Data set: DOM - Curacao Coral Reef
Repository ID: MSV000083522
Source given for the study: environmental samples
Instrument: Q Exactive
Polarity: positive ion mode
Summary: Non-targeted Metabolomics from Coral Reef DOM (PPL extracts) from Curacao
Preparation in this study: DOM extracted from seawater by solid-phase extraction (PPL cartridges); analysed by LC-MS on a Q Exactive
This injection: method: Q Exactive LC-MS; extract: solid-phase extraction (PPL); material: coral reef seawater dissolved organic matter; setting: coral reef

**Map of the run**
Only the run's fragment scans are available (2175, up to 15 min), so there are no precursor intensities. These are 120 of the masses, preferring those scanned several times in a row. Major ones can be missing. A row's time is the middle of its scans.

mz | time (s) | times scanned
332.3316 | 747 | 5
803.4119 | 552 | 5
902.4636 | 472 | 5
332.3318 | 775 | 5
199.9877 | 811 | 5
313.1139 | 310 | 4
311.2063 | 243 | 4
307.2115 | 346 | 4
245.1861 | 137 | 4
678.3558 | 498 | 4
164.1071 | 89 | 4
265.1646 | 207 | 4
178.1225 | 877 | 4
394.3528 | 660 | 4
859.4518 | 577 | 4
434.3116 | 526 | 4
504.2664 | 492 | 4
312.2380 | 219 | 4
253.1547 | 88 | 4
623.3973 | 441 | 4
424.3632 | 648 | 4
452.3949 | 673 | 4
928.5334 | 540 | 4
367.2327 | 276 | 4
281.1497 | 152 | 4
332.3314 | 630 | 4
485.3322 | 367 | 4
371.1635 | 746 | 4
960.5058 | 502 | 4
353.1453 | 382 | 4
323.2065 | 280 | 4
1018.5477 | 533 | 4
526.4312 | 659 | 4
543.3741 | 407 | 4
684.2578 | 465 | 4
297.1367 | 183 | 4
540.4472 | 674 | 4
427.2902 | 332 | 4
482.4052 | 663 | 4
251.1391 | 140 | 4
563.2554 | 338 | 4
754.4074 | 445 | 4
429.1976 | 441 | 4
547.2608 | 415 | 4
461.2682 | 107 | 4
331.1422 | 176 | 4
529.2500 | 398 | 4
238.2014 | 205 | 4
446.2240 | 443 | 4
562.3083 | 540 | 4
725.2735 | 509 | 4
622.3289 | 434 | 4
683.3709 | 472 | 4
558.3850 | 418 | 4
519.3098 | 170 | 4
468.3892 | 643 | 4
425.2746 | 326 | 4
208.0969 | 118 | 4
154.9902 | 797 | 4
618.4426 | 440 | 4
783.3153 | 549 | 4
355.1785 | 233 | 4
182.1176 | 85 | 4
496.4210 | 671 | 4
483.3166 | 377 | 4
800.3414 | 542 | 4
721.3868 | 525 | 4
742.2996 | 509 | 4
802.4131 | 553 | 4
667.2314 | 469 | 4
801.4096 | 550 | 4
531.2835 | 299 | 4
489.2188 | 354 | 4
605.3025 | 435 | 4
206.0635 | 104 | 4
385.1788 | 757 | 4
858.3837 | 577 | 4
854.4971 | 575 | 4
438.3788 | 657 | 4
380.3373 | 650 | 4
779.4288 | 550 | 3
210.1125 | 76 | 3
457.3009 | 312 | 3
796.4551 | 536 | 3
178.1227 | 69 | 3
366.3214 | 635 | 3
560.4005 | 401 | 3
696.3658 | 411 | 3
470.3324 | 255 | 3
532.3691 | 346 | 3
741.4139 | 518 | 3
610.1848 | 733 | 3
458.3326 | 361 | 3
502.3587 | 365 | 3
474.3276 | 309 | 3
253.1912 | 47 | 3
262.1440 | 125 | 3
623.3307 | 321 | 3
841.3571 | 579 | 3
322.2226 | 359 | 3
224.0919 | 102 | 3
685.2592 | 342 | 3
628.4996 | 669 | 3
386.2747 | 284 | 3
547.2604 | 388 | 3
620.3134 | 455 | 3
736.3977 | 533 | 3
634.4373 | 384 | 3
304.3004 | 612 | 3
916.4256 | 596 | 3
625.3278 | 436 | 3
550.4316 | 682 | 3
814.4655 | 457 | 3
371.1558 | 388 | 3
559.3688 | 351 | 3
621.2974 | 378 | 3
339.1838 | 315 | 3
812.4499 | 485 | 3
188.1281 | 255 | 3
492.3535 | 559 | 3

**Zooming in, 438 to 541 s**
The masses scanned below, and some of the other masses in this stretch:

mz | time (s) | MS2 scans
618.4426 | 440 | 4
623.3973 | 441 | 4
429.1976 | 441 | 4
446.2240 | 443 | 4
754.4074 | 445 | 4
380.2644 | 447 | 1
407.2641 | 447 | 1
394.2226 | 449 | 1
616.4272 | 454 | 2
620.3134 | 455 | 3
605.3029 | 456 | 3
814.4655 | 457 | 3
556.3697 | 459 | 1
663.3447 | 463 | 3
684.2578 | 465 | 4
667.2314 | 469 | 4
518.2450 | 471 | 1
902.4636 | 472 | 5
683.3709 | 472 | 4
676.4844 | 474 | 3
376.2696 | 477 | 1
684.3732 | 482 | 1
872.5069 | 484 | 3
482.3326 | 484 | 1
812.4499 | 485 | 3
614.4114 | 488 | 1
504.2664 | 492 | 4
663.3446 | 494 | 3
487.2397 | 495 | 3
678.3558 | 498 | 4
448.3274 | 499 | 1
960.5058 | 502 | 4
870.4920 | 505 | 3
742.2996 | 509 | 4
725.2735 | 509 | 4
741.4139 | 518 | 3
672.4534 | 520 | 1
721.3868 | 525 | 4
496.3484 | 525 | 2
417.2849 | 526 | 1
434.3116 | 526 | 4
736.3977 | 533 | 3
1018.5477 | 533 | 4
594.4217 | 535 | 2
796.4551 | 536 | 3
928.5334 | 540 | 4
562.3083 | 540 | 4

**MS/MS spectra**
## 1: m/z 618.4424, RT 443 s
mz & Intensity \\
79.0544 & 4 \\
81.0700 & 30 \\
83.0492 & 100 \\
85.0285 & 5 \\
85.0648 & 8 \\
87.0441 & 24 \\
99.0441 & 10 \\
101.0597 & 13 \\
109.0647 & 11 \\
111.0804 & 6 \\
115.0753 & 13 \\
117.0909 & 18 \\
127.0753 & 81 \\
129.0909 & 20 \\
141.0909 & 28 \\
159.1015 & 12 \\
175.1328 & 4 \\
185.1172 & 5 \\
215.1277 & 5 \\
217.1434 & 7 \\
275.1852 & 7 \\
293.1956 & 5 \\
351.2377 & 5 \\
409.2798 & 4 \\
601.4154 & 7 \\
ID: C29H64NO12+; most likely C29H60O12 as [M+NH4]+. No structure assigned.
Peak assignments:
- 601.4154 C29H61O12+ (loss of NH3)
- 293.1956 C14H29O6+
- 275.1852 C14H27O5+
- 217.1434 C11H21O4+
- 215.1277 C11H19O4+
- 185.1172 C10H17O3+
- 175.1328 C9H19O3+
- 159.1015 C8H15O3+
- 141.0909 C8H13O2+
- 129.0909 C7H13O2+
- 127.0753 C7H11O2+
- 117.0909 C6H13O2+
- 115.0753 C6H11O2+
- 111.0804 C7H11O+
- 109.0647 C7H9O+
- 101.0597 C5H9O2+
- 99.0441 C5H7O2+
- 87.0441 C4H7O2+
- 85.0648 C5H9O+
- 85.0285 C4H5O2+
- 83.0492 C5H7O+
- 81.0700 C6H9+
- 79.0544 C6H7+

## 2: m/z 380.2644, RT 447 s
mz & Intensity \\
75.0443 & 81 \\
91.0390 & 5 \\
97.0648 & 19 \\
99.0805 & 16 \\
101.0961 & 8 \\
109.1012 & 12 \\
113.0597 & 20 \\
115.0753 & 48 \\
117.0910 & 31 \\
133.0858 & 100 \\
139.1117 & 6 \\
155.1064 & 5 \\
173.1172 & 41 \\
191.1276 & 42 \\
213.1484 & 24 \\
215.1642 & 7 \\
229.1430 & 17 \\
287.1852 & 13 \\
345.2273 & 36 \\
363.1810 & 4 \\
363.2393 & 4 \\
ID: C18H38NO7+; most likely C18H34O7 as [M+NH4]+. No structure assigned.
Peak assignments:
- 345.2273 C18H33O6+ (loss of H2O + NH3)
- 287.1852 C15H27O5+
- 215.1642 C12H23O3+ (loss of C6H15NO4)
- 191.1276 C9H19O4+ (loss of C9H19NO3)
- 173.1172 C9H17O3+
- 155.1064 C9H15O2+
- 139.1117 C9H15O+
- 133.0858 C6H13O3+
- 117.0910 C6H13O2+
- 115.0753 C6H11O2+
- 113.0597 C6H9O2+
- 109.1012 C8H13+
- 101.0961 C6H13O+
- 99.0805 C6H11O+
- 97.0648 C6H9O+
- 91.0390 C3H7O3+
- 75.0443 C3H7O2+

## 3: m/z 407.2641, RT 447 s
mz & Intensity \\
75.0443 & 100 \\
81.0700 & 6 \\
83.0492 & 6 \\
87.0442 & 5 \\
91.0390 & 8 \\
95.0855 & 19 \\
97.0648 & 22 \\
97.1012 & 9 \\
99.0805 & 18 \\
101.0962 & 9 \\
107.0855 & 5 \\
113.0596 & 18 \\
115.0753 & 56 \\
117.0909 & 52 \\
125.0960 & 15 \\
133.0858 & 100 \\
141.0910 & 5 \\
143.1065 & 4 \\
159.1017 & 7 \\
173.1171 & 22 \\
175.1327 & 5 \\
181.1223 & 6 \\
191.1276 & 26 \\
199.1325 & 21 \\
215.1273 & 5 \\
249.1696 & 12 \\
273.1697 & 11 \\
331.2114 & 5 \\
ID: C20H39O8+; most likely C20H38O8 as [M+H]+. No structure assigned.
Peak assignments:
- 331.2114 C17H31O6+ (loss of C3H8O2)
- 273.1697 C14H25O5+ (loss of C6H14O3)
- 249.1696 C12H25O5+ (loss of C8H14O3)
- 215.1273 C11H19O4+ (loss of C9H20O4)
- 199.1325 C11H19O3+
- 191.1276 C9H19O4+
- 181.1223 C11H17O2+
- 175.1327 C9H19O3+
- 173.1171 C9H17O3+
- 159.1017 C8H15O3+
- 143.1065 C8H15O2+
- 141.0910 C8H13O2+
- 133.0858 C6H13O3+
- 125.0960 C8H13O+
- 117.0909 C6H13O2+
- 115.0753 C6H11O2+
- 113.0596 C6H9O2+
- 107.0855 C8H11+
- 101.0962 C6H13O+
- 99.0805 C6H11O+
- 97.1012 C7H13+
- 97.0648 C6H9O+
- 95.0855 C7H11+
- 91.0390 C3H7O3+
- 87.0442 C4H7O2+
- 83.0492 C5H7O+
- 81.0700 C6H9+
- 75.0443 C3H7O2+

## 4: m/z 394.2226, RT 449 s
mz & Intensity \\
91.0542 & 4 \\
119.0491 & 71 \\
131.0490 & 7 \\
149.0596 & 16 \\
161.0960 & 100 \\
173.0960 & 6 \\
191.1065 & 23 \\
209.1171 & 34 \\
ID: Ion formula C21H32NO6+; adduct and structure open. Likely class: Benzene and substituted derivatives.
Peak assignments:
- 209.1171 C12H17O3+ (loss of C9H15NO3)
- 191.1065 C12H15O2+
- 173.0960 C12H13O+
- 161.0960 C11H13O+
- 149.0596 C9H9O2+
- 131.0490 C9H7O+
- 119.0491 C8H7O+
- 91.0542 C7H7+

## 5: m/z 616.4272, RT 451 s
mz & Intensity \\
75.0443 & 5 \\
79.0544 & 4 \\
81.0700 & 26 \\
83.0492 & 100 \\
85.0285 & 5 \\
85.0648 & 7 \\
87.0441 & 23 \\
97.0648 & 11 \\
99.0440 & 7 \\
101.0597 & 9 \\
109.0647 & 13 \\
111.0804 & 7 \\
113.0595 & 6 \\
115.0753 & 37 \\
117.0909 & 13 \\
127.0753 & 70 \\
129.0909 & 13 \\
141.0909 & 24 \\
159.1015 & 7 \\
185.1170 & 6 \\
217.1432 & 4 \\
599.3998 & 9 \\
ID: C29H62NO12+; most likely C29H58O12 as [M+NH4]+. No structure assigned.
Peak assignments:
- 599.3998 C29H59O12+ (loss of NH3)
- 217.1432 C11H21O4+
- 185.1170 C10H17O3+
- 159.1015 C8H15O3+
- 141.0909 C8H13O2+
- 129.0909 C7H13O2+
- 127.0753 C7H11O2+
- 117.0909 C6H13O2+
- 115.0753 C6H11O2+
- 113.0595 C6H9O2+
- 111.0804 C7H11O+
- 109.0647 C7H9O+
- 101.0597 C5H9O2+
- 99.0440 C5H7O2+
- 97.0648 C6H9O+
- 87.0441 C4H7O2+
- 85.0648 C5H9O+
- 85.0285 C4H5O2+
- 83.0492 C5H7O+
- 81.0700 C6H9+
- 79.0544 C6H7+
- 75.0443 C3H7O2+

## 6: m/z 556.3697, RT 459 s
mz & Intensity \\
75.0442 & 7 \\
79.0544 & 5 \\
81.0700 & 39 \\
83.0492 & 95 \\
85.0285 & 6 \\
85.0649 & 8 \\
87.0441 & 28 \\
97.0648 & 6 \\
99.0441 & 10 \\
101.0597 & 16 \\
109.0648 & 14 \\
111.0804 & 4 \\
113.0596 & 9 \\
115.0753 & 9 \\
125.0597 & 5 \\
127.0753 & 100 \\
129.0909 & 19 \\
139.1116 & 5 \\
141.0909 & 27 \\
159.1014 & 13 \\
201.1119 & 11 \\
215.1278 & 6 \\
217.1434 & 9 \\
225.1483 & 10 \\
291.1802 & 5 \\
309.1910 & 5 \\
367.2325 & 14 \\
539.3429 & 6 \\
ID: C26H54NO11+; most likely C26H50O11 as [M+NH4]+. No structure assigned.
Peak assignments:
- 539.3429 C26H51O11+ (loss of NH3)
- 367.2325 C17H35O8+ (loss of C9H19NO3)
- 309.1910 C14H29O7+
- 291.1802 C14H27O6+
- 225.1483 C13H21O3+
- 217.1434 C11H21O4+
- 215.1278 C11H19O4+
- 201.1119 C10H17O4+
- 159.1014 C8H15O3+
- 141.0909 C8H13O2+
- 139.1116 C9H15O+
- 129.0909 C7H13O2+
- 127.0753 C7H11O2+
- 125.0597 C7H9O2+
- 115.0753 C6H11O2+
- 113.0596 C6H9O2+
- 111.0804 C7H11O+
- 109.0648 C7H9O+
- 101.0597 C5H9O2+
- 99.0441 C5H7O2+
- 97.0648 C6H9O+
- 87.0441 C4H7O2+
- 85.0649 C5H9O+
- 85.0285 C4H5O2+
- 83.0492 C5H7O+
- 81.0700 C6H9+
- 79.0544 C6H7+
- 75.0442 C3H7O2+

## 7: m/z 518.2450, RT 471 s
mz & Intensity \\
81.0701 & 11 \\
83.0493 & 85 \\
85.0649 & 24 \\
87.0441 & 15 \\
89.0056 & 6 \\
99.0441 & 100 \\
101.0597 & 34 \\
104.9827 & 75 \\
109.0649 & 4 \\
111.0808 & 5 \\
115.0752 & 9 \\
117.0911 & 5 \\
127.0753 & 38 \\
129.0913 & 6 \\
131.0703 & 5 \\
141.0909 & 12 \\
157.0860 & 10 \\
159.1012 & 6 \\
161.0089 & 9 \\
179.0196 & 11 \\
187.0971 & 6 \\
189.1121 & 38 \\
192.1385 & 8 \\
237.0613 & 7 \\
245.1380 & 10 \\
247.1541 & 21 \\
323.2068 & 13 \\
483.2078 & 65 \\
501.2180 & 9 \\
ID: Ion formula probably C20H40NO14+.
Peak assignments:
- 501.2180 C20H37O14+ (loss of NH3)
- 483.2078 C20H35O13+ (loss of H2O + NH3)
- 323.2068 C15H31O7+ (loss of C5H9NO7)
- 247.1541 C12H23O5+
- 245.1380 C12H21O5+
- 237.0613 C8H13O8+
- 192.1385 C12H18NO+
- 189.1121 C9H17O4+
- 187.0971 C9H15O4+
- 161.0089 C5H5O6+
- 159.1012 C8H15O3+
- 157.0860 C8H13O3+
- 141.0909 C8H13O2+
- 131.0703 C6H11O3+
- 129.0913 C7H13O2+
- 127.0753 C7H11O2+
- 117.0911 C6H13O2+
- 115.0752 C6H11O2+
- 111.0808 C7H11O+
- 109.0649 C7H9O+
- 104.9827 C2HO5+
- 101.0597 C5H9O2+
- 99.0441 C5H7O2+
- 87.0441 C4H7O2+
- 85.0649 C5H9O+
- 83.0493 C5H7O+
- 81.0701 C6H9+
Ranked candidates for C20H36O14 [M+NH4]+:
- COC1OC(CO)C(OC2OC(C)C(OC3OC(CO)C(C)C(O)C3O)C(O)C2O)C(O)C1O: 9%
- CC1OC(CO)C(O)C(O)C1OC1OC(CO)C(OC2OC(CO)C(O)C(O)C2O)C(O)C1C: 8%
- CC1OC(CO)C(OC2OC(CO)C(OC3OC(CO)C(C)C(O)C3O)C(O)C2O)C(O)C1O: 8%
- Galactoarabinan, COC1C(O)COC(OCC2OC(OC3C(O)C(C)OC(CO)C3O)C(O)C(OC)C2O)C1O: 6%
- CC1OC(CO)C(OC2OC(CO)C(OC3OC(CO)C(O)C(C)C3O)C(O)C2O)C(O)C1O: 4%
- something else: 65%

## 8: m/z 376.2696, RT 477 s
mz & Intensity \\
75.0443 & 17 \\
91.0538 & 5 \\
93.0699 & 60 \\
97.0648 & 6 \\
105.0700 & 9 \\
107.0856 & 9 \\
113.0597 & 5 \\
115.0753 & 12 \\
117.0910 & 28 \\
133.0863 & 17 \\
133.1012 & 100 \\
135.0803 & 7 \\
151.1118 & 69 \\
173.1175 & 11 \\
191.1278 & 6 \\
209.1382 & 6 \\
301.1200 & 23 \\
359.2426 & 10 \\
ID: C19H38NO6+; most likely C19H34O6 as [M+NH4]+. No structure assigned.
Peak assignments:
- 359.2426 C19H35O6+ (loss of NH3)
- 209.1382 C9H21O5+ (loss of C10H17NO)
- 191.1278 C9H19O4+ (loss of C10H19NO2)
- 173.1175 C9H17O3+
- 151.1118 C10H15O+
- 135.0803 C9H11O+
- 133.1012 C10H13+
- 133.0863 C6H13O3+
- 117.0910 C6H13O2+
- 115.0753 C6H11O2+
- 113.0597 C6H9O2+
- 107.0856 C8H11+
- 105.0700 C8H9+
- 97.0648 C6H9O+
- 93.0699 C7H9+
- 91.0538 C7H7+
- 75.0443 C3H7O2+

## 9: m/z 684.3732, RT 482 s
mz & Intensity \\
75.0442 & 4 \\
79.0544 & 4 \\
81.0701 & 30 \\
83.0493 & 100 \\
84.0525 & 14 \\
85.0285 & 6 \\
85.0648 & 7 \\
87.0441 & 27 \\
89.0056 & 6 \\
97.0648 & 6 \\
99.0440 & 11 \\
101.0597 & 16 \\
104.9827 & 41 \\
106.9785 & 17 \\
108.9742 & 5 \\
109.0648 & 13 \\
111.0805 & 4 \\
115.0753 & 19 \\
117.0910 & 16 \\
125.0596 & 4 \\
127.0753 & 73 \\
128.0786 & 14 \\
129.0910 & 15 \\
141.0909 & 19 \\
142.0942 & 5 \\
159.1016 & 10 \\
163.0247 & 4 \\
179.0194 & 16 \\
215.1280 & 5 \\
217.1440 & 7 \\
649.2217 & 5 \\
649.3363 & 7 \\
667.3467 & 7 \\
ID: Small ions: 159.1016 C8H15O3+, 141.0909 C8H13O2+, 129.0910 C7H13O2+, 127.0753 C7H11O2+, 117.0910 C6H13O2+, 115.0753 C6H11O2+, 109.0648 C7H9O+, 101.0597 C5H9O2+, 99.0440 C5H7O2+, 97.0648 C6H9O+, 87.0441 C4H7O2+, 85.0648 C5H9O+, 85.0285 C4H5O2+, 83.0493 C5H7O+, 81.0701 C6H9+. Tentative formulas, best first: C36H55NNaO10+, score 0.15. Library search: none.

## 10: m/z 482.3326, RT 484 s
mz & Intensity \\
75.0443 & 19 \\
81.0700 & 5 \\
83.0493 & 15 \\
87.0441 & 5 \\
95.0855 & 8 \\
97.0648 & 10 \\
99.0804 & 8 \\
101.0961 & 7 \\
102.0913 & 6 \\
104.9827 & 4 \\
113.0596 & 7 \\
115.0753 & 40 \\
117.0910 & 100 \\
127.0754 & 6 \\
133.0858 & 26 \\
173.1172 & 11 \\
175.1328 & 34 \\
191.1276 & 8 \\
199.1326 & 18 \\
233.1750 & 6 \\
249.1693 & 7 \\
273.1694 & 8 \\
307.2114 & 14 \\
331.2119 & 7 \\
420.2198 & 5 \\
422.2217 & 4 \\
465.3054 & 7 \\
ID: C23H48NO9+; most likely C23H44O9 as [M+NH4]+. No structure assigned.
Peak assignments:
- 465.3054 C23H45O9+ (loss of NH3)
- 307.2114 C15H31O6+ (loss of C8H17NO3)
- 249.1693 C12H25O5+
- 233.1750 C12H25O4+
- 199.1326 C11H19O3+
- 191.1276 C9H19O4+
- 175.1328 C9H19O3+
- 173.1172 C9H17O3+
- 133.0858 C6H13O3+
- 127.0754 C7H11O2+
- 117.0910 C6H13O2+
- 115.0753 C6H11O2+
- 113.0596 C6H9O2+
- 104.9827 C2HO5+
- 101.0961 C6H13O+
- 99.0804 C6H11O+
- 97.0648 C6H9O+
- 95.0855 C7H11+
- 87.0441 C4H7O2+
- 83.0493 C5H7O+
- 81.0700 C6H9+
- 75.0443 C3H7O2+

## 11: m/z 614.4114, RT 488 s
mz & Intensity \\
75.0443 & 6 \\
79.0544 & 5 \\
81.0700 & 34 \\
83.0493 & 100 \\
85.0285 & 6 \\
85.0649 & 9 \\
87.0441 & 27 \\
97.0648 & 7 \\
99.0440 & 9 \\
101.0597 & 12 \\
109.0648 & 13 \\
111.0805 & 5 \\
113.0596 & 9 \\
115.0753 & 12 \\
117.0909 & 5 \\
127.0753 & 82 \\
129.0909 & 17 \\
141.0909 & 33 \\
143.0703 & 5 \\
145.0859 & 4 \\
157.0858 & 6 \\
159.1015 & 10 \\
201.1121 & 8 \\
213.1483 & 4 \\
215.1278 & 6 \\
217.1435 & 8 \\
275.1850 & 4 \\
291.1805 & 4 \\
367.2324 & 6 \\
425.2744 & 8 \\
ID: C29H60NO12+; most likely C29H56O12 as [M+NH4]+. No structure assigned.
Peak assignments:
- 425.2744 C20H41O9+ (loss of C9H19NO3)
- 367.2324 C17H35O8+
- 291.1805 C14H27O6+
- 275.1850 C14H27O5+
- 217.1435 C11H21O4+
- 215.1278 C11H19O4+
- 213.1483 C12H21O3+
- 201.1121 C10H17O4+
- 159.1015 C8H15O3+
- 157.0858 C8H13O3+
- 145.0859 C7H13O3+
- 143.0703 C7H11O3+
- 141.0909 C8H13O2+
- 129.0909 C7H13O2+
- 127.0753 C7H11O2+
- 117.0909 C6H13O2+
- 115.0753 C6H11O2+
- 113.0596 C6H9O2+
- 111.0805 C7H11O+
- 109.0648 C7H9O+
- 101.0597 C5H9O2+
- 99.0440 C5H7O2+
- 97.0648 C6H9O+
- 87.0441 C4H7O2+
- 85.0649 C5H9O+
- 85.0285 C4H5O2+
- 83.0493 C5H7O+
- 81.0700 C6H9+
- 79.0544 C6H7+
- 75.0443 C3H7O2+

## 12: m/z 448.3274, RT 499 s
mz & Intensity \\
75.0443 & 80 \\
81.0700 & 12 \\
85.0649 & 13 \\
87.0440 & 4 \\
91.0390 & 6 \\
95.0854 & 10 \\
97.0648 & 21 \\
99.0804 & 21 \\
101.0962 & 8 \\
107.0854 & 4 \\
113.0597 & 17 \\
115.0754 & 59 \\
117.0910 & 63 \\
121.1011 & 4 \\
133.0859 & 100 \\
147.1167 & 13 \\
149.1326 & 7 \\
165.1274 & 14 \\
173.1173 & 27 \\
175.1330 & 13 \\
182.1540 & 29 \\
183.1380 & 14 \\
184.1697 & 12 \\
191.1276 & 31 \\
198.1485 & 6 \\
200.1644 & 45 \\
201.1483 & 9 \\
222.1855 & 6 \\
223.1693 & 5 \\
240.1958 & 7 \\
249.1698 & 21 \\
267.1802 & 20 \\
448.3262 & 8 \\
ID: Ion formula C23H46NO7+; adduct and structure open.
Peak assignments:
- 448.3262 C23H46NO7+ precursor
- 267.1802 C12H27O6+ (loss of C11H19NO)
- 249.1698 C12H25O5+ (loss of C11H21NO2)
- 240.1958 C14H26NO2+
- 223.1693 C14H23O2+
- 222.1855 C14H24NO+
- 201.1483 C11H21O3+
- 200.1644 C11H22NO2+
- 198.1485 C11H20NO2+
- 191.1276 C9H19O4+
- 184.1697 C11H22NO+
- 183.1380 C11H19O2+
- 182.1540 C11H20NO+
- 175.1330 C9H19O3+
- 173.1173 C9H17O3+
- 165.1274 C11H17O+
- 149.1326 C11H17+
- 147.1167 C11H15+
- 133.0859 C6H13O3+
- 121.1011 C9H13+
- 117.0910 C6H13O2+
- 115.0754 C6H11O2+
- 113.0597 C6H9O2+
- 107.0854 C8H11+
- 101.0962 C6H13O+
- 99.0804 C6H11O+
- 97.0648 C6H9O+
- 95.0854 C7H11+
- 91.0390 C3H7O3+
- 87.0440 C4H7O2+
- 85.0649 C5H9O+
- 81.0700 C6H9+
- 75.0443 C3H7O2+

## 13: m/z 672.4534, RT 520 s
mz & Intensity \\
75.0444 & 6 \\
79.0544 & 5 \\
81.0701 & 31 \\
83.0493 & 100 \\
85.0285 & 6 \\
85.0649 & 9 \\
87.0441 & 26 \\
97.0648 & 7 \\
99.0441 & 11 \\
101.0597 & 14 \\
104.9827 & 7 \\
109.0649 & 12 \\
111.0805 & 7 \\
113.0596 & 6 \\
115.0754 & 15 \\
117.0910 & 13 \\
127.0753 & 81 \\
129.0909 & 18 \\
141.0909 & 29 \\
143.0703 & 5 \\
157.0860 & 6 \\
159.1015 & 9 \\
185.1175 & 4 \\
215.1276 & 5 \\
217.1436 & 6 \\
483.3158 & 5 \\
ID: C32H66NO13+; most likely C32H62O13 as [M+NH4]+. No structure assigned. Likely class: Organooxygen compounds.
Peak assignments:
- 483.3158 C23H47O10+ (loss of C9H19NO3)
- 217.1436 C11H21O4+
- 215.1276 C11H19O4+
- 185.1175 C10H17O3+
- 159.1015 C8H15O3+
- 157.0860 C8H13O3+
- 143.0703 C7H11O3+
- 141.0909 C8H13O2+
- 129.0909 C7H13O2+
- 127.0753 C7H11O2+
- 117.0910 C6H13O2+
- 115.0754 C6H11O2+
- 113.0596 C6H9O2+
- 111.0805 C7H11O+
- 109.0649 C7H9O+
- 104.9827 C2HO5+
- 101.0597 C5H9O2+
- 99.0441 C5H7O2+
- 97.0648 C6H9O+
- 87.0441 C4H7O2+
- 85.0649 C5H9O+
- 85.0285 C4H5O2+
- 83.0493 C5H7O+
- 81.0701 C6H9+
- 79.0544 C6H7+
- 75.0444 C3H7O2+

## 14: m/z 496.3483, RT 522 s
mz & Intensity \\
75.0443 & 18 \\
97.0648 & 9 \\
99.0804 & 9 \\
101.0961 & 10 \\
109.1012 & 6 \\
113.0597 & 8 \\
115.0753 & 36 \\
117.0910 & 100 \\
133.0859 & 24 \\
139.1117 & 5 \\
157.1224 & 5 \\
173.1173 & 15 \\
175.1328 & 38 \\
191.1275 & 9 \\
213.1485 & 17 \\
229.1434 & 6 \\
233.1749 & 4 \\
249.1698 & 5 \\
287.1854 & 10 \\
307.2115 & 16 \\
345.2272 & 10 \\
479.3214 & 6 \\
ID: C24H50NO9+; most likely C24H46O9 as [M+NH4]+. No structure assigned.
Peak assignments:
- 479.3214 C24H47O9+ (loss of NH3)
- 307.2115 C15H31O6+ (loss of C9H19NO3)
- 249.1698 C12H25O5+
- 233.1749 C12H25O4+
- 229.1434 C12H21O4+
- 213.1485 C12H21O3+
- 191.1275 C9H19O4+
- 175.1328 C9H19O3+
- 173.1173 C9H17O3+
- 157.1224 C9H17O2+
- 139.1117 C9H15O+
- 133.0859 C6H13O3+
- 117.0910 C6H13O2+
- 115.0753 C6H11O2+
- 113.0597 C6H9O2+
- 109.1012 C8H13+
- 101.0961 C6H13O+
- 99.0804 C6H11O+
- 97.0648 C6H9O+
- 75.0443 C3H7O2+

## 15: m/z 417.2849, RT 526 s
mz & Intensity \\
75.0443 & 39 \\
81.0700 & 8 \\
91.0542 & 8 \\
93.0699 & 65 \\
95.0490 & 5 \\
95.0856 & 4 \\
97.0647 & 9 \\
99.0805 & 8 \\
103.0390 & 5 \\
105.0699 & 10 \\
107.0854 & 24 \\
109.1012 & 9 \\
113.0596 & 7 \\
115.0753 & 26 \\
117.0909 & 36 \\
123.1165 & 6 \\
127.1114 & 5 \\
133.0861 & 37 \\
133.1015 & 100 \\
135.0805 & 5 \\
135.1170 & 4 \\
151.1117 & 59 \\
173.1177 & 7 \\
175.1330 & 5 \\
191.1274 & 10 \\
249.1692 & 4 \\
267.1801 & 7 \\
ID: Ion formula C22H41O7+; adduct and structure open.
Peak assignments:
- 267.1801 C12H27O6+ (loss of C10H14O)
- 249.1692 C12H25O5+ (loss of C10H16O2)
- 191.1274 C9H19O4+
- 175.1330 C9H19O3+
- 173.1177 C9H17O3+
- 151.1117 C10H15O+
- 135.1170 C10H15+
- 135.0805 C9H11O+
- 133.1015 C10H13+
- 133.0861 C6H13O3+
- 127.1114 C8H15O+
- 123.1165 C9H15+
- 117.0909 C6H13O2+
- 115.0753 C6H11O2+
- 113.0596 C6H9O2+
- 109.1012 C8H13+
- 107.0854 C8H11+
- 105.0699 C8H9+
- 103.0390 C4H7O3+
- 99.0805 C6H11O+
- 97.0647 C6H9O+
- 95.0856 C7H11+
- 95.0490 C6H7O+
- 93.0699 C7H9+
- 91.0542 C7H7+
- 81.0700 C6H9+
- 75.0443 C3H7O2+

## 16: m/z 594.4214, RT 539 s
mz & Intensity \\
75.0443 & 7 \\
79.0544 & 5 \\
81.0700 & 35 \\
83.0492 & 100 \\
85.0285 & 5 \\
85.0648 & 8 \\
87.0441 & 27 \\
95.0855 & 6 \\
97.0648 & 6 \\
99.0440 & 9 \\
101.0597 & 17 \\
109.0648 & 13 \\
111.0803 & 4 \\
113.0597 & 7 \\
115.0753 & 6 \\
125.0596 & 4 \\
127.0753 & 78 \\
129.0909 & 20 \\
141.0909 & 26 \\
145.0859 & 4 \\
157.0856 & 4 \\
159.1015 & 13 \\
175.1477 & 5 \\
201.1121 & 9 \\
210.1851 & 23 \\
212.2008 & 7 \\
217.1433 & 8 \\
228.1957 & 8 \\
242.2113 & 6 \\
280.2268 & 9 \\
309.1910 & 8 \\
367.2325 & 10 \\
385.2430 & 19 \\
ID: Ion formula C30H60NO10+; adduct and structure open.
Peak assignments:
- 385.2430 C17H37O9+
- 367.2325 C17H35O8+
- 309.1910 C14H29O7+
- 280.2268 C17H30NO2+
- 242.2113 C14H28NO2+
- 228.1957 C13H26NO2+
- 217.1433 C11H21O4+
- 212.2008 C13H26NO+
- 210.1851 C13H24NO+
- 201.1121 C10H17O4+
- 175.1477 C13H19+
- 159.1015 C8H15O3+
- 157.0856 C8H13O3+
- 145.0859 C7H13O3+
- 141.0909 C8H13O2+
- 129.0909 C7H13O2+
- 127.0753 C7H11O2+
- 125.0596 C7H9O2+
- 115.0753 C6H11O2+
- 113.0597 C6H9O2+
- 111.0803 C7H11O+
- 109.0648 C7H9O+
- 101.0597 C5H9O2+
- 99.0440 C5H7O2+
- 97.0648 C6H9O+
- 95.0855 C7H11+
- 87.0441 C4H7O2+
- 85.0648 C5H9O+
- 85.0285 C4H5O2+
- 83.0492 C5H7O+
- 81.0700 C6H9+
- 79.0544 C6H7+
- 75.0443 C3H7O2+

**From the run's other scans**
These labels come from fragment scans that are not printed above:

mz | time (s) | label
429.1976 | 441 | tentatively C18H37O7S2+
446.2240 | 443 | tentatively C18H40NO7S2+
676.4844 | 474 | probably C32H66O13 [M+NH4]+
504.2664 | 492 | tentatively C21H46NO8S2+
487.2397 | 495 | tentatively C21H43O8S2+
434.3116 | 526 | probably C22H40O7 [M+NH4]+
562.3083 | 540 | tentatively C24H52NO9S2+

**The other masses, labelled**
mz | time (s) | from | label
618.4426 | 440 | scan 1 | probably C29H60O12 [M+NH4]+
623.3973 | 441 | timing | probably [M+Na]+ of the molecule that gives 618.4426 (C29H60O12)
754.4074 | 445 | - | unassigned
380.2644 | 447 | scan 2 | probably C18H34O7 [M+NH4]+
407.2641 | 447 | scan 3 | probably C20H38O8 [M+H]+
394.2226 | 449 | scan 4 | C21H32NO6+
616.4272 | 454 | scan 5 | probably C29H58O12 [M+NH4]+
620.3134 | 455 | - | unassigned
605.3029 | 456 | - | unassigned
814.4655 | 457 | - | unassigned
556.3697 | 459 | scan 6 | probably C26H50O11 [M+NH4]+
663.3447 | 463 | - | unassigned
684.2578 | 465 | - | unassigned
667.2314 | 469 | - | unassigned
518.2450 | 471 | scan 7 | tentatively C20H40NO14+
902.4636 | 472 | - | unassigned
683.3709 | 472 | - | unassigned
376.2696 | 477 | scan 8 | probably C19H34O6 [M+NH4]+
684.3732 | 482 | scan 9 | unassigned
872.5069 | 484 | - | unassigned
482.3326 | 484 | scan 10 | probably C23H44O9 [M+NH4]+
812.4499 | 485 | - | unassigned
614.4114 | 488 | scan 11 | probably C29H56O12 [M+NH4]+
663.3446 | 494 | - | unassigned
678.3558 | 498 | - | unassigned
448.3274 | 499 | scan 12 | C23H46NO7+
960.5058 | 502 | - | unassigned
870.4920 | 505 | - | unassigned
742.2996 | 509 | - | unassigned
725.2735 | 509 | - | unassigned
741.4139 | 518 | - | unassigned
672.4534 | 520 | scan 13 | probably C32H62O13 [M+NH4]+
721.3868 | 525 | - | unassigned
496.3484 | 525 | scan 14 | probably C24H46O9 [M+NH4]+
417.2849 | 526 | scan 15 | C22H41O7+
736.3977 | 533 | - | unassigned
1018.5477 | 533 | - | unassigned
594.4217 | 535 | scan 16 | C30H60NO10+
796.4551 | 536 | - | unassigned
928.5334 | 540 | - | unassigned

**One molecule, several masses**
- At 440 s, 2 masses probably come from one molecule, C29H60O12: 618.4426 [M+NH4]+ and 623.3973 [M+Na]+.